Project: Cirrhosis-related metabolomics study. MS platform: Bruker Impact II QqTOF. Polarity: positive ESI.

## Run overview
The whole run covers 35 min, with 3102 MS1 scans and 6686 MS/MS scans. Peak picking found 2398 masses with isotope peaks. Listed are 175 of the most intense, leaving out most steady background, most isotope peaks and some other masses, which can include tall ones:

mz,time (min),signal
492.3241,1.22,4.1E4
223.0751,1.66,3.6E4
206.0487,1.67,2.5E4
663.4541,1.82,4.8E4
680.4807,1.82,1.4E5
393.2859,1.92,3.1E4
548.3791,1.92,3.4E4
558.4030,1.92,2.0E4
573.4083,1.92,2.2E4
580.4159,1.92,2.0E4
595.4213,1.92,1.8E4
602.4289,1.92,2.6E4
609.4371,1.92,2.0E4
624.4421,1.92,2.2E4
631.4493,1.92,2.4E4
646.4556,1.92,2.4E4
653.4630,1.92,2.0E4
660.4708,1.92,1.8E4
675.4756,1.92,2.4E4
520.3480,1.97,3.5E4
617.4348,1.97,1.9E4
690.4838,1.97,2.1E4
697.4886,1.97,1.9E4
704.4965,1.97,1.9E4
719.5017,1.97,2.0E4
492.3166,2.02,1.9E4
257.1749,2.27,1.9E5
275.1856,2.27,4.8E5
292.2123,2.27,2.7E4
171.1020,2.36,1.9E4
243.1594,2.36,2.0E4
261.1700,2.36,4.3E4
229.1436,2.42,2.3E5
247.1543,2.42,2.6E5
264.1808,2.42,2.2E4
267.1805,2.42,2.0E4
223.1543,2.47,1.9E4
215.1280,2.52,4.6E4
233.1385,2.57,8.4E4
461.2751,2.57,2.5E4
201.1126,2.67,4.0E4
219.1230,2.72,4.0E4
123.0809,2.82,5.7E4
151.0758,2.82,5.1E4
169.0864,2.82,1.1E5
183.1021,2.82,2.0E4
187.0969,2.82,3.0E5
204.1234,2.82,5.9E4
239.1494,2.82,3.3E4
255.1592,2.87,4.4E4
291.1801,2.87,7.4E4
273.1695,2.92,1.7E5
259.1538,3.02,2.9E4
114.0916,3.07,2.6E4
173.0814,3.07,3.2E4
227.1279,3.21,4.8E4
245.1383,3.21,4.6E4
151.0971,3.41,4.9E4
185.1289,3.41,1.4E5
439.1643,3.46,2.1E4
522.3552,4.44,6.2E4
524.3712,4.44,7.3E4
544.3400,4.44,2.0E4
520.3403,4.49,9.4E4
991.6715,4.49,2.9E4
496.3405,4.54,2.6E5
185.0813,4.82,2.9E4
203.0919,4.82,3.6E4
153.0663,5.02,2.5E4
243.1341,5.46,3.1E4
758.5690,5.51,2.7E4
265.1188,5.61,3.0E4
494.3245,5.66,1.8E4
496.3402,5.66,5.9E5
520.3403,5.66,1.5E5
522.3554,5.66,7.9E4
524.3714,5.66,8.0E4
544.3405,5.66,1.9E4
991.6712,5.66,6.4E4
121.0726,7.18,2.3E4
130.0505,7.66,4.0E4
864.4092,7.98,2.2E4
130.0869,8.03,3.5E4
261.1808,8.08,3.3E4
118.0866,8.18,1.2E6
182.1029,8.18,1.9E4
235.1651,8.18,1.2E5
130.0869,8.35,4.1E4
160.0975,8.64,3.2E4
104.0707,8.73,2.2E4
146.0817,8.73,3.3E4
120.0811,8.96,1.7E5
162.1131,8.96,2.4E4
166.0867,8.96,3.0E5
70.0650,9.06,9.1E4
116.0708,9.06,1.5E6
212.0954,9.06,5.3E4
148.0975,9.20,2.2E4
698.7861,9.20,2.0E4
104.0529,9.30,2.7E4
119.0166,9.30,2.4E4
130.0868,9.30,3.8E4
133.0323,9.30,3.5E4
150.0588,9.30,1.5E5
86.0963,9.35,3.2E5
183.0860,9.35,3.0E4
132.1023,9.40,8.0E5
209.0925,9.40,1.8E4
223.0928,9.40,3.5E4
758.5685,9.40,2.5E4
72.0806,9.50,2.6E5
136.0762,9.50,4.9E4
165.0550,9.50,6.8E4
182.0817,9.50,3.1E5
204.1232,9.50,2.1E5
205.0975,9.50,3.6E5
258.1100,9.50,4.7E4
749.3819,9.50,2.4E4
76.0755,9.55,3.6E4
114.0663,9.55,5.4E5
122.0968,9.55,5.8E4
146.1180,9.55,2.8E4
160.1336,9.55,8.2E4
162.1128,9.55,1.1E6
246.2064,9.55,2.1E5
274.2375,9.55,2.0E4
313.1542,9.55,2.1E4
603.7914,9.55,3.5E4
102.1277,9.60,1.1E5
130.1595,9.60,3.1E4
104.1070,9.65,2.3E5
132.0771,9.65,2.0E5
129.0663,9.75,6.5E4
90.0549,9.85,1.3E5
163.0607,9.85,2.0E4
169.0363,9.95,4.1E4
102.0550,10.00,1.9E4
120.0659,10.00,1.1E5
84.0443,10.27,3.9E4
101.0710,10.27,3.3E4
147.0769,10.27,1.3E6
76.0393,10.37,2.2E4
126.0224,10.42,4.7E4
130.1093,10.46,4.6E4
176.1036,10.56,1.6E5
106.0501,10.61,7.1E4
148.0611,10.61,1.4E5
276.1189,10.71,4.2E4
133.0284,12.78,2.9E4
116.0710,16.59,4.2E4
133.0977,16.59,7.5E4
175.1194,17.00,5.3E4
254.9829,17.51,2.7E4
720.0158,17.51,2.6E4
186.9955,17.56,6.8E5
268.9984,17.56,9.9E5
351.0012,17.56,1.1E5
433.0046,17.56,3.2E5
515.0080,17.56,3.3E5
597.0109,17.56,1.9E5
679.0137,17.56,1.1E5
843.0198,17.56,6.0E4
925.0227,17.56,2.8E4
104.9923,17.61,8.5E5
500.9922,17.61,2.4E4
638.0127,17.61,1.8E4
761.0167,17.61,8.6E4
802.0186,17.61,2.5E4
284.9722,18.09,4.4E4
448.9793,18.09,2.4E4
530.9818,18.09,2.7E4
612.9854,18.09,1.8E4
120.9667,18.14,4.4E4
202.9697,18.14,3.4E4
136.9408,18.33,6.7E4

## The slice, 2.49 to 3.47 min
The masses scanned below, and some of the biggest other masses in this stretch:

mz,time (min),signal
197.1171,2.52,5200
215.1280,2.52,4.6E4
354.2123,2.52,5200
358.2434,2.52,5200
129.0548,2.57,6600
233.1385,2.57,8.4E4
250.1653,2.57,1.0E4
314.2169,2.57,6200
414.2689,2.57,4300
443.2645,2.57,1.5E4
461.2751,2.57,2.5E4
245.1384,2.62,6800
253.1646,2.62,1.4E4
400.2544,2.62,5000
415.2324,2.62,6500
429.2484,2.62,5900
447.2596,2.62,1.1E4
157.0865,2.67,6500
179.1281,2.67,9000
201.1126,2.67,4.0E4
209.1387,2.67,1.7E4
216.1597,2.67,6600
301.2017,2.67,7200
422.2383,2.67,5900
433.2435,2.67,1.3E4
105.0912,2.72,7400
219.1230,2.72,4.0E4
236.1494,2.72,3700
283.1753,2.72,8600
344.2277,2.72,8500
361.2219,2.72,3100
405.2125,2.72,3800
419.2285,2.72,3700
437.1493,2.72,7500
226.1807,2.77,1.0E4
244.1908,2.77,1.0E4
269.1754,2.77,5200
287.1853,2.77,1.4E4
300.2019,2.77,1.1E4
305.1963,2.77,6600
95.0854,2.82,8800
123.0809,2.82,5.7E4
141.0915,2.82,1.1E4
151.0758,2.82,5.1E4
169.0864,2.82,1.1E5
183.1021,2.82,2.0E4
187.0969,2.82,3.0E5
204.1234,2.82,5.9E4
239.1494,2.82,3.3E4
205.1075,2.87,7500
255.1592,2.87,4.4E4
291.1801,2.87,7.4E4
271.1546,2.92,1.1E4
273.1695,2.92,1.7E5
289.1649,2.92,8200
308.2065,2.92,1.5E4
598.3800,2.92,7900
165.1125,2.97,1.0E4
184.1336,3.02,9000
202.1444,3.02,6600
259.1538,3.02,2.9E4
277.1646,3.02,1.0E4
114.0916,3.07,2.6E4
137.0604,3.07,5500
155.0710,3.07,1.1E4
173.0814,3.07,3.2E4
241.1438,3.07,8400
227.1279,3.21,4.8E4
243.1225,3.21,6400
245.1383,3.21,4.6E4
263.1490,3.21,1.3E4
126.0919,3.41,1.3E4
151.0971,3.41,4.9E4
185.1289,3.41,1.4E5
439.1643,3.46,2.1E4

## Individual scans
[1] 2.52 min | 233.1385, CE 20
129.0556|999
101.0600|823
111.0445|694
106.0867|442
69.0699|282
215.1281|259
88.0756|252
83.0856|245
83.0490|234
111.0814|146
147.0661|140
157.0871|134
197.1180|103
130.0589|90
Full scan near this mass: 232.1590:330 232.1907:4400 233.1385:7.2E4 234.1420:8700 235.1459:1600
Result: Ion C11H21O5+, likely [M+H]+ of C11H20O5; structure open.
Possible structures for C11H20O5 [M+H]+ (probability):
neopentyl glycol adipate, CC(C)(CO)COC(=O)CCCCC(=O)O 0.11
none of these 0.89
Peaks:
69.0699 C5H9+
83.0490 C5H7O+
83.0856 C6H11+
101.0600 C5H9O2+
111.0445 C6H7O2+
111.0814 C7H11O+
129.0556 C6H9O3+
147.0661 C6H11O4+ (C5H10O lost)
157.0871 C8H13O3+ (C3H8O2 lost)
197.1180 C11H17O3+ (2 H2O lost)
215.1281 C11H19O4+ (H2O lost)

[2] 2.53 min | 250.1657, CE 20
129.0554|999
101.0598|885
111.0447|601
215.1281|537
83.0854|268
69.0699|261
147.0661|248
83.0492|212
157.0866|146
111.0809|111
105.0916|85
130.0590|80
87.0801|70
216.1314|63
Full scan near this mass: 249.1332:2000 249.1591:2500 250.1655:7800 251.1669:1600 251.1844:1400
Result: Appears at about the same time as scan 1, and the two masses fit one molecule, C11H20O5, as [M+H]+ there and [M+NH4]+ here. Tentatively neopentyl glycol adipate, CC(C)(CO)COC(=O)CCCCC(=O)O (C11H20O5, [M+NH4]+).
Possible structures for C11H20O5 [M+NH4]+ (probability):
neopentyl glycol adipate, CC(C)(CO)COC(=O)CCCCC(=O)O 0.63
6-(2-hydroxypentoxy)-6-oxohexanoic acid, CCCC(O)COC(=O)CCCCC(=O)O 0.04
6-(3-hydroxypentoxy)-6-oxohexanoic acid, CCC(O)CCOC(=O)CCCCC(=O)O 0.04
6-(5-hydroxypentoxy)-6-oxohexanoic acid, O=C(O)CCCCC(=O)OCCCCCO 0.03
none of these 0.26
Peaks:
69.0699 C5H9+
83.0492 C5H7O+
83.0854 C6H11+
87.0801 C5H11O+
101.0598 C5H9O2+
105.0916 C5H13O2+
111.0447 C6H7O2+
111.0809 C7H11O+
129.0554 C6H9O3+
147.0661 C6H11O4+
157.0866 C8H13O3+
215.1281 C11H19O4+ (H2O + NH3 lost)

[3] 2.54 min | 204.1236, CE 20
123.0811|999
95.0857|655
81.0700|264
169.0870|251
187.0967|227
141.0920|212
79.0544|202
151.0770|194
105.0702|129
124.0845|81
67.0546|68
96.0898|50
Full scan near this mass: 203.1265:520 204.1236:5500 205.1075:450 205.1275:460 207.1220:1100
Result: Ion formula C9H18NO4+; adduct and structure open.
Peaks:
67.0546 C5H7+
79.0544 C6H7+
81.0700 C6H9+
95.0857 C7H11+
105.0702 C8H9+
123.0811 C8H11O+
141.0920 C8H13O2+ (CH5NO2 lost)
151.0770 C9H11O2+ (2 H2O + NH3 lost)
169.0870 C9H13O3+ (H2O + NH3 lost)
187.0967 C9H15O4+ (NH3 lost)

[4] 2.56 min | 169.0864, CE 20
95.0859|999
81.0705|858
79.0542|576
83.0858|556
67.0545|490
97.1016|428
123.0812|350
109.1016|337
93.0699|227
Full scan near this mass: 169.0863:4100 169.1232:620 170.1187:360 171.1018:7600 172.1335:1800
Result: Comes out with scan 3, and the two masses fit one molecule, C9H14O4, as [M+NH4]+ there and [M+H-H2O]+ here. So this ion is probably C9H13O3+.
Peaks:
67.0545 C5H7+
79.0542 C6H7+ (C3H6O3 lost)
81.0705 C6H9+ (C3H4O3 lost)
83.0858 C6H11+ (C3H2O3 lost)
93.0699 C7H9+ (C2H4O3 lost)
95.0859 C7H11+ (C2H2O3 lost)
97.1016 C7H13+ (C2O3 lost)
123.0812 C8H11O+ (CH2O2 lost)

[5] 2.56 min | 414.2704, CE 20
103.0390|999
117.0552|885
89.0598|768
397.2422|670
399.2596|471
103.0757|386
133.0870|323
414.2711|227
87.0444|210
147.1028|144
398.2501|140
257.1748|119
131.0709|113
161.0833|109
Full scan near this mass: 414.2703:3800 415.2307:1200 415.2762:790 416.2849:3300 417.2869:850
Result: Ion C18H40NO9+, likely [M+NH4]+ of C18H36O9; structure open. Likely class: Carboxylic acids and derivatives.
Possible structures for C18H36O9 [M+NH4]+ (probability):
COC(=O)COCCOCCOCCOCCOCCOCCOC(C)C 0.38
CC(C)(C)OC(=O)COCCOCCOCCOCCOCCOCCO 0.06
none of these 0.56
Peaks:
87.0444 C4H7O2+
89.0598 C4H9O2+
103.0390 C4H7O3+
103.0757 C5H11O2+
117.0552 C5H9O3+
131.0709 C6H11O3+
133.0870 C6H13O3+
147.1028 C7H15O3+
397.2422 C18H37O9+ (NH3 lost)
414.2711 precursor

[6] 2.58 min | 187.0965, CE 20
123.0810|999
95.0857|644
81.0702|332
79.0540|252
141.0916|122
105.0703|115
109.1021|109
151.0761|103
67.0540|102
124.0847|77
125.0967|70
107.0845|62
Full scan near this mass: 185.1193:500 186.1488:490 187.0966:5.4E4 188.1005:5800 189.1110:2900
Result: Comes out with scan 3, and together they fit one molecule, C9H14O4, as [M+NH4]+ there and [M+H]+ here. That would make the ion C9H15O4+.
Peaks:
67.0540 C5H7+
79.0540 C6H7+
81.0702 C6H9+
95.0857 C7H11+ (C2H4O4 lost)
105.0703 C8H9+
107.0845 C8H11+ (CH4O4 lost)
109.1021 C8H13+ (CH2O4 lost)
123.0810 C8H11O+ (CH2O2 + H2O lost)
125.0967 C8H13O+ (CH2O3 lost)
141.0916 C8H13O2+ (CH2O2 lost)
151.0761 C9H11O2+ (2 H2O lost)

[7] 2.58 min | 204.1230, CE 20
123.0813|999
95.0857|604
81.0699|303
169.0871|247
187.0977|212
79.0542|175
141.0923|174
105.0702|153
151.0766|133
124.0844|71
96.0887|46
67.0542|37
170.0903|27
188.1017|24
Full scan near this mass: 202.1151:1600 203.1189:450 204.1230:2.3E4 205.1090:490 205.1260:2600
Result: Ion formula C9H18NO4+; adduct and structure open.
Peaks:
79.0542 C6H7+
81.0699 C6H9+
95.0857 C7H11+
105.0702 C8H9+
123.0813 C8H11O+
141.0923 C8H13O2+ (CH5NO2 lost)
151.0766 C9H11O2+ (2 H2O + NH3 lost)
169.0871 C9H13O3+ (H2O + NH3 lost)
187.0977 C9H15O4+ (NH3 lost)

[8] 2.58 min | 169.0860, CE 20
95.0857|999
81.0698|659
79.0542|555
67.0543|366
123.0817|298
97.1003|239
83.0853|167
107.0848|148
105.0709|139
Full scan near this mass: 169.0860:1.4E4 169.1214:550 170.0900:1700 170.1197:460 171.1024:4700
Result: Appears at about the same time as scan 3, and the two masses fit one molecule, C9H14O4, as [M+NH4]+ there and [M+H-H2O]+ here. So this ion is probably C9H13O3+.
Peaks:
67.0543 C5H7+
79.0542 C6H7+ (C3H6O3 lost)
81.0698 C6H9+ (C3H4O3 lost)
83.0853 C6H11+ (C3H2O3 lost)
95.0857 C7H11+ (C2H2O3 lost)
97.1003 C7H13+ (C2O3 lost)
105.0709 C8H9+ (CH2O2 + H2O lost)
107.0848 C8H11+ (CH2O3 lost)
123.0817 C8H11O+ (CH2O2 lost)

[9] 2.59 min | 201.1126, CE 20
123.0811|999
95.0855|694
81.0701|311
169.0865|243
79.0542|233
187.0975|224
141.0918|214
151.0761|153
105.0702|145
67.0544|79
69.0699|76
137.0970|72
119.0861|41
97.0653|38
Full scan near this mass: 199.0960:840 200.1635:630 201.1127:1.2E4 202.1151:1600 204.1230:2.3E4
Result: Ion formula C10H17O4+; adduct and structure open.
Peaks:
67.0544 C5H7+
69.0699 C5H9+
79.0542 C6H7+
81.0701 C6H9+
95.0855 C7H11+
105.0702 C8H9+
119.0861 C9H11+
123.0811 C8H11O+ (C2H6O3 lost)
137.0970 C9H13O+ (CH2O2 + H2O lost)
141.0918 C8H13O2+ (C2H4O2 lost)
151.0761 C9H11O2+
169.0865 C9H13O3+ (CH4O lost)
187.0975 C9H15O4+ (CH2 lost)

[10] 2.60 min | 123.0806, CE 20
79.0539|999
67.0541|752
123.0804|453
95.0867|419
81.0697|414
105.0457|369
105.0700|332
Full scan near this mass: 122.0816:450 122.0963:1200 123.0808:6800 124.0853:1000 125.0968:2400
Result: Elutes with scan 4, which has this ion among its fragments, so it may be a piece formed before the scan. From this scan alone: Ion formula C8H11O+; adduct and structure open.
Peaks:
67.0541 C5H7+ (C3H4O lost)
79.0539 C6H7+ (C2H4O lost)
81.0697 C6H9+ (C2H2O lost)
95.0867 C7H11+ (CO lost)
105.0700 C8H9+ (H2O lost)
123.0804 precursor

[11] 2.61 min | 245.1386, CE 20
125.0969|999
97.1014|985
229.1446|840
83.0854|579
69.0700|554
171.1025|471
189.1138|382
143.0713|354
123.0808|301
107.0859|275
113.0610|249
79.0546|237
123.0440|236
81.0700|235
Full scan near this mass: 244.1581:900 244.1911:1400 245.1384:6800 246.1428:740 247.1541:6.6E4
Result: Ion formula C12H21O5+; adduct and structure open.
Peaks:
69.0700 C5H9+
79.0546 C6H7+
81.0700 C6H9+
83.0854 C6H11+
97.1014 C7H13+
107.0859 C8H11+
113.0610 C6H9O2+
123.0440 C7H7O2+
123.0808 C8H11O+
125.0969 C8H13O+
143.0713 C7H11O3+
171.1025 C9H15O3+ (C3H6O2 lost)
189.1138 C9H17O4+ (C3H4O lost)

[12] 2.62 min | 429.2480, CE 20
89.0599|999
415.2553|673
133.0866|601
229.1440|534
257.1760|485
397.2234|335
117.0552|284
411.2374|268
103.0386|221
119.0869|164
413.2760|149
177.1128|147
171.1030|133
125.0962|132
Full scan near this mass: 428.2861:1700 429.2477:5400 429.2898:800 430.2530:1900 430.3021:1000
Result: Ion formula C22H37O8+; adduct and structure open. Another ion of the same compound would help confirm this.
Peaks:
89.0599 C4H9O2+
103.0386 C4H7O3+
117.0552 C5H9O3+
119.0869 C9H11+
125.0962 C8H13O+
133.0866 C6H13O3+
171.1030 C9H15O3+
177.1128 C8H17O4+
229.1440 C12H21O4+
257.1760 C14H25O4+
397.2234 C21H33O7+ (CH4O lost)
411.2374 C22H35O7+ (H2O lost)

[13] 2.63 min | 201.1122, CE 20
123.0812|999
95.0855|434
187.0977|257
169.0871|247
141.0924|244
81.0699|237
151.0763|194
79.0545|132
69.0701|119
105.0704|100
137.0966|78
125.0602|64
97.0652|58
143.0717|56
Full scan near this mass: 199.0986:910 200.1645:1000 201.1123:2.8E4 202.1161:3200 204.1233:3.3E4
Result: Ion formula C10H17O4+; adduct and structure open.
Peaks:
69.0701 C5H9+
79.0545 C6H7+
81.0699 C6H9+
95.0855 C7H11+
97.0652 C6H9O+
105.0704 C8H9+
123.0812 C8H11O+ (C2H6O3 lost)
125.0602 C7H9O2+ (C3H8O2 lost)
137.0966 C9H13O+ (CH2O2 + H2O lost)
141.0924 C8H13O2+ (C2H4O2 lost)
143.0717 C7H11O3+ (C3H6O lost)
151.0763 C9H11O2+
169.0871 C9H13O3+ (CH4O lost)
187.0977 C9H15O4+ (CH2 lost)

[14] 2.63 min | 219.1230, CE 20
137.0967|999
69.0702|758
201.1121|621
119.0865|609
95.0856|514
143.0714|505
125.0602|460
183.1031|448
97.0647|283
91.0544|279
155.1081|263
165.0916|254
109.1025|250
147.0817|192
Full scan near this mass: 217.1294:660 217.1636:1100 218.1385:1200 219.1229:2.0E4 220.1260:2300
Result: Ion C10H19O5+, likely [M+H]+ of C10H18O5; structure open.
Peaks:
69.0702 C5H9+
91.0544 C7H7+
95.0856 C7H11+
97.0647 C6H9O+
109.1025 C8H13+
119.0865 C9H11+
125.0602 C7H9O2+
137.0967 C9H13O+
143.0714 C7H11O3+ (C3H8O2 lost)
147.0817 C10H11O+
155.1081 C9H15O2+ (CH2O2 + H2O lost)
165.0916 C10H13O2+ (3 H2O lost)
183.1031 C10H15O3+ (2 H2O lost)
201.1121 C10H17O4+ (H2O lost)

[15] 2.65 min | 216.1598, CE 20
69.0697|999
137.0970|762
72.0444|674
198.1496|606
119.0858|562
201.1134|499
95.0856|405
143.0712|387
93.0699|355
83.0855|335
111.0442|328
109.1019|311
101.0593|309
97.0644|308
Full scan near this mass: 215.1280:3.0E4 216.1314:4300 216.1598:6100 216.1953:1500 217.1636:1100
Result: Ion C11H22NO3+, likely [M+H]+ of C11H21NO3; structure open.
Possible structures for C11H21NO3 [M+H]+ (probability):
CN(C)C(=O)CCCCCCCC(=O)O (in silico) 0.16
none of these 0.84
Peaks:
69.0697 C5H9+
72.0444 C3H6NO+
83.0855 C6H11+
93.0699 C7H9+
95.0856 C7H11+
97.0644 C6H9O+
101.0593 C5H9O2+
109.1019 C8H13+
111.0442 C6H7O2+
119.0858 C9H11+
137.0970 C9H13O+
143.0712 C7H11O3+ (C4H11N lost)
198.1496 C11H20NO2+ (H2O lost)

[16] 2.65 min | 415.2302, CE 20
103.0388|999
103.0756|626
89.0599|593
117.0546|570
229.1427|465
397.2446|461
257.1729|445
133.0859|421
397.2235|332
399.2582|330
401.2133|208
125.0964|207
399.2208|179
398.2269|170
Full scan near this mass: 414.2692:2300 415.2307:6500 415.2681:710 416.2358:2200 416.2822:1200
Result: Formula candidates: C19H36NaO8+, score 0.52; C21H35O8+, score 0.40. If right, neutral C19H36O8, [M+Na]+. If C19H36NaO8+: assigned product ions: 401.2133 C18H34NaO8+, 397.2235 C19H34NaO7+, 133.0859 C6H13O3+, 125.0964 C8H13O+, 117.0546 C5H9O3+, 103.0756 C5H11O2+, 103.0388 C4H7O3+, 89.0599 C4H9O2+.

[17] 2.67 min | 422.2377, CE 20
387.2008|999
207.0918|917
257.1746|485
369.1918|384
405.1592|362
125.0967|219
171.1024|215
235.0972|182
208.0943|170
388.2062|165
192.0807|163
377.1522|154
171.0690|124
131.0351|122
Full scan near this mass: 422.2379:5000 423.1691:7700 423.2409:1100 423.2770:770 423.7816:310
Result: Precursor loses H2O + NH3 to 387.2008.

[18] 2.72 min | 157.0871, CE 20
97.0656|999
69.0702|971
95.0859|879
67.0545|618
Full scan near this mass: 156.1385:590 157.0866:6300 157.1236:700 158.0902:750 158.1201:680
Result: Ion formula C8H13O3+; adduct and structure open.
Peaks:
67.0545 C5H7+ (C3H6O3 lost)
69.0702 C5H9+ (C3H4O3 lost)
95.0859 C7H11+ (CH2O3 lost)
97.0656 C6H9O+ (C2H4O2 lost)

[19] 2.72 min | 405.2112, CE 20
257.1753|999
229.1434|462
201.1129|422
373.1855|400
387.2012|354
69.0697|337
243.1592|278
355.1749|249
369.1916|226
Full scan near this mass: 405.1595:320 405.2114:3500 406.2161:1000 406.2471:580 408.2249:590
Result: Precursor loses H2O to 387.2012, CH4O to 373.1855, 2 H2O to 369.1916, C6H10O5 to 243.1592. Formula candidates: C19H33O9+, score 0.75; C23H33O4S+, score 0.14. If right, neutral C19H32O9, [M+H]+. If C19H33O9+: peaks explained: 387.2012 C19H31O8+, 373.1855 C18H29O8+, 369.1916 C19H29O7+, 355.1749 C18H27O7+, 257.1753 C14H25O4+, 243.1592 C13H23O4+, 229.1434 C12H21O4+, 201.1129 C10H17O4+, 69.0697 C5H9+.

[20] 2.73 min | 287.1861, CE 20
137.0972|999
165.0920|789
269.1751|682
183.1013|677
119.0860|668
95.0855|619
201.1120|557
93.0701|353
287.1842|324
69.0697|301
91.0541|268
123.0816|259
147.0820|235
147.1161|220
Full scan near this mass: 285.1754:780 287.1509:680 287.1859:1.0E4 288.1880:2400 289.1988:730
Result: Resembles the [M+H]+ spectrum of Hydroxysebacic acid (O=C(O)CCCCCCC(O)CC(=O)O, m/z 219.1227); the precursor differs by +C5H8. Likely C15H26O5, observed as [M+H]+. Treat the relationship as a lead only.
Peaks:
91.0541 C7H7+
93.0701 C7H9+
95.0855 C7H11+
119.0860 C9H11+
123.0816 C8H11O+
137.0972 C9H13O+
147.0820 C10H11O+
147.1161 C11H15+
183.1013 C10H15O3+
201.1120 C10H17O4+ (C5H10O lost)
269.1751 C15H25O4+ (H2O lost)
287.1842 precursor

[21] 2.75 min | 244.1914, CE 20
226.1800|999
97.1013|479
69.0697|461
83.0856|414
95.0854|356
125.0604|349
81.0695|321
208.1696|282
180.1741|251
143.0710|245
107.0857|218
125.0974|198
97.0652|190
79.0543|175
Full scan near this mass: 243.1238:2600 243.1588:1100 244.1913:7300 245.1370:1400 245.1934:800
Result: Ion C13H26NO3+, likely [M+H]+ of C13H25NO3; structure open. Likely class: Fatty Acyls.
Possible structures for C13H25NO3 [M+H]+ (probability):
13-amino-13-oxotridecanoic acid, NC(=O)CCCCCCCCCCCC(=O)O (in silico) 0.21
none of these 0.79
Peaks:
69.0697 C5H9+
79.0543 C6H7+
81.0695 C6H9+
83.0856 C6H11+
95.0854 C7H11+
97.0652 C6H9O+
97.1013 C7H13+
107.0857 C8H11+
125.0604 C7H9O2+
125.0974 C8H13O+
143.0710 C7H11O3+
180.1741 C12H22N+ (CH2O2 + H2O lost)
208.1696 C13H22NO+ (2 H2O lost)
226.1800 C13H24NO2+ (H2O lost)

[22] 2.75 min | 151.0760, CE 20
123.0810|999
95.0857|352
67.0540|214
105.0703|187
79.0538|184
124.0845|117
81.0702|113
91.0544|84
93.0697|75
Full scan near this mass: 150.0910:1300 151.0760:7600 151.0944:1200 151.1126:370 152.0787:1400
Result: Comes out with scan 4, and together they fit one molecule, C9H12O3, as [M+H]+ there and [M+H-H2O]+ here. The ion is then C9H11O2+.
Peaks:
67.0540 C5H7+ (C4H4O2 lost)
79.0538 C6H7+ (C3H4O2 lost)
81.0702 C6H9+ (C3H2O2 lost)
91.0544 C7H7+ (C2H4O2 lost)
93.0697 C7H9+ (C2H2O2 lost)
95.0857 C7H11+ (C2O2 lost)
105.0703 C8H9+ (CH2O2 lost)
123.0810 C8H11O+ (CO lost)

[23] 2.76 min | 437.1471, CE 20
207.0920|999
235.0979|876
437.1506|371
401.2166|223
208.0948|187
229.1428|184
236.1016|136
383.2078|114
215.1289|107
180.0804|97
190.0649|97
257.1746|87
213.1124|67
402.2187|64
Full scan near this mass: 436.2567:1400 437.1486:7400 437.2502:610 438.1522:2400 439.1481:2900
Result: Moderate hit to Losartan carboxylic acid, CCCCc1nc(Cl)c(C(=O)O)n1Cc1ccc(-c2ccccc2-c2nn[nH]n2)cc1; C22H21ClN6O2 as [M+H]+. The formula is firmer than the structure.

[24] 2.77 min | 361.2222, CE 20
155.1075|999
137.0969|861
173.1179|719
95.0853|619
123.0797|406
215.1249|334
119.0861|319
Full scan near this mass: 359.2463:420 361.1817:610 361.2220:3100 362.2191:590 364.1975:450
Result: Ion C18H33O7+, likely [M+H]+ of C18H32O7; structure open.
Peaks:
95.0853 C7H11+
119.0861 C9H11+
123.0797 C8H11O+
137.0969 C9H13O+
155.1075 C9H15O2+
173.1179 C9H17O3+

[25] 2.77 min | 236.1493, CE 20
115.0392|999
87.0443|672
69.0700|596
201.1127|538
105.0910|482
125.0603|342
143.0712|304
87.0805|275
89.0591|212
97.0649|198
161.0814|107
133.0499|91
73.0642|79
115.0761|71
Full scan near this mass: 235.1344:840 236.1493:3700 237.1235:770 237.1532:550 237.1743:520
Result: Elutes with scan 14, and together they fit one molecule, C10H18O5, as [M+H]+ there and [M+NH4]+ here. Tentatively neopentyl glycol glutarate, CC(C)(CO)COC(=O)CCCC(=O)O (C10H18O5, [M+NH4]+).
Possible structures for C10H18O5 [M+NH4]+ (probability):
neopentyl glycol glutarate, CC(C)(CO)COC(=O)CCCC(=O)O 0.53
5-(5-hydroxypentoxy)-5-oxopentanoic acid, O=C(O)CCCC(=O)OCCCCCO 0.05
none of these 0.42
Peaks:
69.0700 C5H9+
73.0642 C4H9O+
87.0443 C4H7O2+
87.0805 C5H11O+
89.0591 C4H9O2+
97.0649 C6H9O+
105.0910 C5H13O2+
115.0392 C5H7O3+
115.0761 C6H11O2+
125.0603 C7H9O2+
133.0499 C5H9O4+
143.0712 C7H11O3+
161.0814 C7H13O4+ (C3H9NO lost)
201.1127 C10H17O4+ (H2O + NH3 lost)

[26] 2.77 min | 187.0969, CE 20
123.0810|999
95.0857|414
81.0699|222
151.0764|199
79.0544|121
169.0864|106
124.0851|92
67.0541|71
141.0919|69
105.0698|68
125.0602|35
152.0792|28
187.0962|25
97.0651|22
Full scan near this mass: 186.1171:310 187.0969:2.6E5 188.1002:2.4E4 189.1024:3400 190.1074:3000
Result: This mass peaks at the same time as that of scan 3, and the two masses fit one molecule, C9H14O4, as [M+NH4]+ there and [M+H]+ here. The ion is then C9H15O4+.
Peaks:
67.0541 C5H7+
79.0544 C6H7+
81.0699 C6H9+
95.0857 C7H11+ (C2H4O4 lost)
105.0698 C8H9+
123.0810 C8H11O+ (CH2O2 + H2O lost)
141.0919 C8H13O2+ (CH2O2 lost)
151.0764 C9H11O2+ (2 H2O lost)
169.0864 C9H13O3+ (H2O lost)
187.0962 precursor

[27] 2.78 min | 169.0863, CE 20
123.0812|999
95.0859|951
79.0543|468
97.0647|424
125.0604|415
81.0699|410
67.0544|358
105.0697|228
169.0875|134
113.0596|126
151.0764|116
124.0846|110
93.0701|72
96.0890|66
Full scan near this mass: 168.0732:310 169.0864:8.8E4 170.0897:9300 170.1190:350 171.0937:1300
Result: This mass peaks at the same time as that of scan 3, and the two masses fit one molecule, C9H14O4, as [M+NH4]+ there and [M+H-H2O]+ here. That would make the ion C9H13O3+.
Peaks:
67.0544 C5H7+
79.0543 C6H7+ (C3H6O3 lost)
81.0699 C6H9+ (C3H4O3 lost)
93.0701 C7H9+ (C2H4O3 lost)
95.0859 C7H11+ (C2H2O3 lost)
97.0647 C6H9O+ (C3H4O2 lost)
105.0697 C8H9+ (CH2O2 + H2O lost)
113.0596 C6H9O2+ (C3H4O lost)
123.0812 C8H11O+ (CH2O2 lost)
125.0604 C7H9O2+ (C2H4O lost)
151.0764 C9H11O2+ (H2O lost)
169.0875 precursor

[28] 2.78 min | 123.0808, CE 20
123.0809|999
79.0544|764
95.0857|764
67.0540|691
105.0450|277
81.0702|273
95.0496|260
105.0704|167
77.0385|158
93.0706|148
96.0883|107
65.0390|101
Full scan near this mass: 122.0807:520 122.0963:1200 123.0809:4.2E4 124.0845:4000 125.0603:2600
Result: This mass peaks at the same time as that of scan 4, whose fragments include this mass, so it may be a piece broken off in the ion source. From this scan alone: Ion formula C8H11O+; adduct and structure open.
Peaks:
65.0390 C5H5+ (C3H6O lost)
67.0540 C5H7+ (C3H4O lost)
77.0385 C6H5+ (C2H6O lost)
79.0544 C6H7+ (C2H4O lost)
81.0702 C6H9+ (C2H2O lost)
93.0706 C7H9+ (CH2O lost)
95.0496 C6H7O+ (C2H4 lost)
95.0857 C7H11+ (CO lost)
105.0704 C8H9+ (H2O lost)
123.0809 precursor

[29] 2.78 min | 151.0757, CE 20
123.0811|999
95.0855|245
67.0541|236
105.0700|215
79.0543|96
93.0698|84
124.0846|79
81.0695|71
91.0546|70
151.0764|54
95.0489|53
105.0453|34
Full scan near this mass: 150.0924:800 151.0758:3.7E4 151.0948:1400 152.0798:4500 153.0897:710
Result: This mass peaks at the same time as that of scan 4, and together they fit one molecule, C9H12O3, as [M+H]+ there and [M+H-H2O]+ here. That would make the ion C9H11O2+.
Peaks:
67.0541 C5H7+ (C4H4O2 lost)
79.0543 C6H7+ (C3H4O2 lost)
81.0695 C6H9+ (C3H2O2 lost)
91.0546 C7H7+ (C2H4O2 lost)
93.0698 C7H9+ (C2H2O2 lost)
95.0489 C6H7O+ (C3H4O lost)
95.0855 C7H11+ (C2O2 lost)
105.0700 C8H9+ (CH2O2 lost)
123.0811 C8H11O+ (CO lost)
151.0764 precursor

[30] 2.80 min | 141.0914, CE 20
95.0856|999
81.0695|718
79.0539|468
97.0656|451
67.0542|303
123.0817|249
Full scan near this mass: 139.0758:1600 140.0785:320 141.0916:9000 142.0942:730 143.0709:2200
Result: This mass peaks at the same time as that of scan 3, whose fragments include this mass, so it may be a piece broken off in the ion source. From this scan alone: Ion formula C8H13O2+; adduct and structure open.
Peaks:
67.0542 C5H7+ (C3H6O2 lost)
79.0539 C6H7+ (C2H6O2 lost)
81.0695 C6H9+ (C2H4O2 lost)
95.0856 C7H11+ (CH2O2 lost)
97.0656 C6H9O+ (C2H4O lost)
123.0817 C8H11O+ (H2O lost)

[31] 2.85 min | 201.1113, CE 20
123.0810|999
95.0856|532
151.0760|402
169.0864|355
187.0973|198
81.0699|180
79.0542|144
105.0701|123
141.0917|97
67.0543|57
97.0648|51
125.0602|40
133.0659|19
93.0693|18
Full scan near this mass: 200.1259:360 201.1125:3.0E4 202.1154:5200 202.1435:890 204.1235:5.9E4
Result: This mass peaks at the same time as that of scan 14, which has this ion among its fragments, so it may be a piece formed before the scan. Going by this scan only: Ion formula C10H17O4+; adduct and structure open.
Peaks:
67.0543 C5H7+
79.0542 C6H7+
81.0699 C6H9+
95.0856 C7H11+
97.0648 C6H9O+
105.0701 C8H9+
123.0810 C8H11O+ (C2H6O3 lost)
125.0602 C7H9O2+ (C3H8O2 lost)
141.0917 C8H13O2+ (C2H4O2 lost)
151.0760 C9H11O2+
169.0864 C9H13O3+ (CH4O lost)
187.0973 C9H15O4+ (CH2 lost)

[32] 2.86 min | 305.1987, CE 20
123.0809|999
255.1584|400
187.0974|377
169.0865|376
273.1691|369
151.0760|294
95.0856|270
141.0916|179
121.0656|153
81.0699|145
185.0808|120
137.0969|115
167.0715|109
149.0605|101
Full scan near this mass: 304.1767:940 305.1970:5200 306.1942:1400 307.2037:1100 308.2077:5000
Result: Ion formula C15H29O6+; adduct and structure open. Another ion of the same compound would help confirm this.
Peaks:
81.0699 C6H9+
95.0856 C7H11+
121.0656 C8H9O+
123.0809 C8H11O+
137.0969 C9H13O+
141.0916 C8H13O2+
149.0605 C9H9O2+
151.0760 C9H11O2+
167.0715 C9H11O3+
187.0974 C9H15O4+
255.1584 C14H23O4+
273.1691 C14H25O5+ (CH4O lost)

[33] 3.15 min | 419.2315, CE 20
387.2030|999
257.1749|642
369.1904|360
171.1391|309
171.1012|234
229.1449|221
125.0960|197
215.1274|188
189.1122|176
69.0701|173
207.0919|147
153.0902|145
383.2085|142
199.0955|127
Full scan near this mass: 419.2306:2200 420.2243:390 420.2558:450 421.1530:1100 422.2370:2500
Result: Precursor loses CH4O to 387.2030, 2 H2O to 383.2085. Low-mass fragments fit 69.0701 C5H9+. Formula candidates: C20H35O9+, score 0.11.

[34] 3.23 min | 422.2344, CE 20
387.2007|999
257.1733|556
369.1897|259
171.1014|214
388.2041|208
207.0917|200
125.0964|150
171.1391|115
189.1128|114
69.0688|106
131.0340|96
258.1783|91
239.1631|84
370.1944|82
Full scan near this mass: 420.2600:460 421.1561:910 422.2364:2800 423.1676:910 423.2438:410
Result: Low-mass fragments fit 69.0688 C5H9+. Formula candidates: C23H36NO4S+, score 0.09.

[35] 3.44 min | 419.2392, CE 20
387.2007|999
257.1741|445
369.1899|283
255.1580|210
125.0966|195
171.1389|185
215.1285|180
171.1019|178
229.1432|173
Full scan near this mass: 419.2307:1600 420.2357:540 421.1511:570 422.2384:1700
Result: Formula candidates: C19H35N2O8+, score 0.22.

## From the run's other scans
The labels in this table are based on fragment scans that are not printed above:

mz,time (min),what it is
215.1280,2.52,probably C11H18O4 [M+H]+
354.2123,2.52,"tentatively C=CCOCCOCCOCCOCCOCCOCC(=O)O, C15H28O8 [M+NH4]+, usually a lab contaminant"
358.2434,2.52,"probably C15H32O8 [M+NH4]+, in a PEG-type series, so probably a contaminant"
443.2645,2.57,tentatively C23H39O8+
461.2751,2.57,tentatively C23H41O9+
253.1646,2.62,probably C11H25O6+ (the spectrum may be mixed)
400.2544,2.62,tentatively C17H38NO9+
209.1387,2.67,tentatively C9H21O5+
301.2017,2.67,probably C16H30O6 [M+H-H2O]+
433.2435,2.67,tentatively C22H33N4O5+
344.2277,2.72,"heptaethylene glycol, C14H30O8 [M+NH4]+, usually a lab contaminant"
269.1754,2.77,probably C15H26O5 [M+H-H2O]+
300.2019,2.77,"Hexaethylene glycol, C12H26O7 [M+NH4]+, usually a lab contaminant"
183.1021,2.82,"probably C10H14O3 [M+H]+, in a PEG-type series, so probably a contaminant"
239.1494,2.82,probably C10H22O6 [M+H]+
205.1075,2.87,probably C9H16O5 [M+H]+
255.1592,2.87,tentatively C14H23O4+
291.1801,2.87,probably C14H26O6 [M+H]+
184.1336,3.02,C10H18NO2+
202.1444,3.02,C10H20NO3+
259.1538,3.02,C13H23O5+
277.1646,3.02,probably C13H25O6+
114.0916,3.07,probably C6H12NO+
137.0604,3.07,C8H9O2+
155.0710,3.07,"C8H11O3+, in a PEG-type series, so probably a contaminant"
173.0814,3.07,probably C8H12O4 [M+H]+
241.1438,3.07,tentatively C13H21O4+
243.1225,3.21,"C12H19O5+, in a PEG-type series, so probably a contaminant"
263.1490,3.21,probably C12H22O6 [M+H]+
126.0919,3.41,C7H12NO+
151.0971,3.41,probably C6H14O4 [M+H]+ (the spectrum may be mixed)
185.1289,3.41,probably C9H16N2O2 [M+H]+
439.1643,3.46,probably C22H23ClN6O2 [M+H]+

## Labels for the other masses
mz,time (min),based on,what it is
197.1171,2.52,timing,"probably [M+H-2H2O]+ of the molecule that gives 250.1653 (tentatively neopentyl glycol adipate), usually a lab contaminant"
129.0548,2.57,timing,"probably an in-source fragment of the molecule that gives 250.1653 (tentatively neopentyl glycol adipate), usually a lab contaminant"
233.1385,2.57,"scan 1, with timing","probably [M+H]+ of the molecule that gives 250.1653 (tentatively neopentyl glycol adipate), usually a lab contaminant"
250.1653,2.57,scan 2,"tentatively neopentyl glycol adipate, C11H20O5 [M+NH4]+, usually a lab contaminant"
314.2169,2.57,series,"probably a PEG-type polymer or detergent, one of a series 44.026 Da apart in neutral mass"
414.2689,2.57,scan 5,"probably C18H36O9 [M+NH4]+, in a PEG-type series, so probably a contaminant"
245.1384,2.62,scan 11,"C12H21O5+, in a PEG-type series, so probably a contaminant"
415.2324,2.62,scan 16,no label
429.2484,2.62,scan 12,probably C22H37O8+
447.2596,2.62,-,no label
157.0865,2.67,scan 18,"C8H13O3+, in a PEG-type series, so probably a contaminant"
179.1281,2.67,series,"probably a PEG-type polymer or detergent, one of a series 44.026 Da apart in neutral mass"
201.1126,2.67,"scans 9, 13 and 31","C10H17O4+, in a PEG-type series, so probably a contaminant"
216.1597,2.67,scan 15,probably C11H21NO3 [M+H]+
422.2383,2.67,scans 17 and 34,no label
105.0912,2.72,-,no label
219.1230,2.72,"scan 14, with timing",probably [M+H]+ of the molecule that gives 236.1494 (tentatively neopentyl glycol glutarate)
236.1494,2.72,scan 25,"tentatively neopentyl glycol glutarate, C10H18O5 [M+NH4]+"
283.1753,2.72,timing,"probably [M+H]+ of the molecule that gives 300.2019 (Hexaethylene glycol), usually a lab contaminant"
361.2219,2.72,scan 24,probably C18H32O7 [M+H]+
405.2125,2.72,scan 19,no label
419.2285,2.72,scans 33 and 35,no label
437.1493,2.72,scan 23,"tentatively Losartan carboxylic acid or an isomer, C22H21ClN6O2 [M+H]+"
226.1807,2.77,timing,probably [M+H-H2O]+ of the molecule that gives 244.1908 (C13H25NO3)
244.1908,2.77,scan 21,probably C13H25NO3 [M+H]+
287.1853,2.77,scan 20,probably C15H26O5 [M+H]+
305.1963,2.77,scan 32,probably C15H29O6+
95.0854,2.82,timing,probably an in-source fragment of the molecule that gives 244.1908 (C13H25NO3)
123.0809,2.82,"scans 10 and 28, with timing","C8H11O+, probably an in-source fragment of the molecule that gives 204.1234 (C9H14O4)"
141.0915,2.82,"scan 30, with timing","C8H13O2+, probably an in-source fragment of the molecule that gives 204.1234 (C9H14O4)"
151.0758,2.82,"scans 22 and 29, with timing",probably [M+H-2H2O]+ of the molecule that gives 204.1234 (C9H14O4)
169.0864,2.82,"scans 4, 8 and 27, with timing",probably [M+H-2H2O]+ of the molecule that gives 205.1075 (C9H16O5)
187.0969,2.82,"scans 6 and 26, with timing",probably [M+H-H2O]+ of the molecule that gives 205.1075 (C9H16O5)
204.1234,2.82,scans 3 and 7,"C9H18NO4+, which with 151.0758, 123.0809 and 141.0915 fits [M+NH4]+ of C9H14O4"
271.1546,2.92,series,"probably a PEG-type polymer or detergent, one of a series 44.026 Da apart in neutral mass"
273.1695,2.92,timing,probably [M+H-H2O]+ of the molecule that gives 291.1801 (C14H26O6)
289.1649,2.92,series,"probably a PEG-type polymer or detergent, one of a series 44.026 Da apart in neutral mass"
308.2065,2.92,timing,probably [M+NH4]+ of the molecule that gives 291.1801 (C14H26O6)
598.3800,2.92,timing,probably [2M+NH4]+ of the molecule that gives 291.1801 (C14H26O6)
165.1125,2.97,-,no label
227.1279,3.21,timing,probably [M+H-2H2O]+ of the molecule that gives 263.1490 (C12H22O6)
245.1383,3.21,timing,probably [M+H-H2O]+ of the molecule that gives 263.1490 (C12H22O6)

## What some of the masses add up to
- At 2.57 min, 4 masses probably come from one molecule, tentatively neopentyl glycol adipate (C11H20O5), usually a lab contaminant: 250.1653 [M+NH4]+, 233.1385 [M+H]+, 197.1171 [M+H-2H2O]+ and 129.0548 fragment.
- At 2.72 min, 2 masses probably come from one molecule, tentatively neopentyl glycol glutarate (C10H18O5): 236.1494 [M+NH4]+ and 219.1230 [M+H]+.
- At 2.77 min, 2 masses probably come from one molecule, Hexaethylene glycol (C12H26O7), usually a lab contaminant: 300.2019 [M+NH4]+ and 283.1753 [M+H]+.
- At 2.77 min, 3 masses probably come from one molecule, C13H25NO3: 244.1908 [M+H]+, 226.1807 [M+H-H2O]+ and 95.0854 fragment.
- At 2.82 min, 4 masses probably come from one molecule, C9H14O4: 204.1234 [M+NH4]+, 151.0758 [M+H-2H2O]+, 123.0809 fragment and 141.0915 fragment.
- At 2.87 min, 4 masses probably come from one molecule, C14H26O6: 291.1801 [M+H]+, 308.2065 [M+NH4]+, 273.1695 [M+H-H2O]+ and 598.3800 [2M+NH4]+.
- At 2.87 min, 3 masses probably come from one molecule, C9H16O5: 205.1075 [M+H]+, 187.0969 [M+H-H2O]+ and 169.0864 [M+H-2H2O]+.
- At 3.21 min, 3 masses probably come from one molecule, C12H22O6: 263.1490 [M+H]+, 245.1383 [M+H-H2O]+ and 227.1279 [M+H-2H2O]+.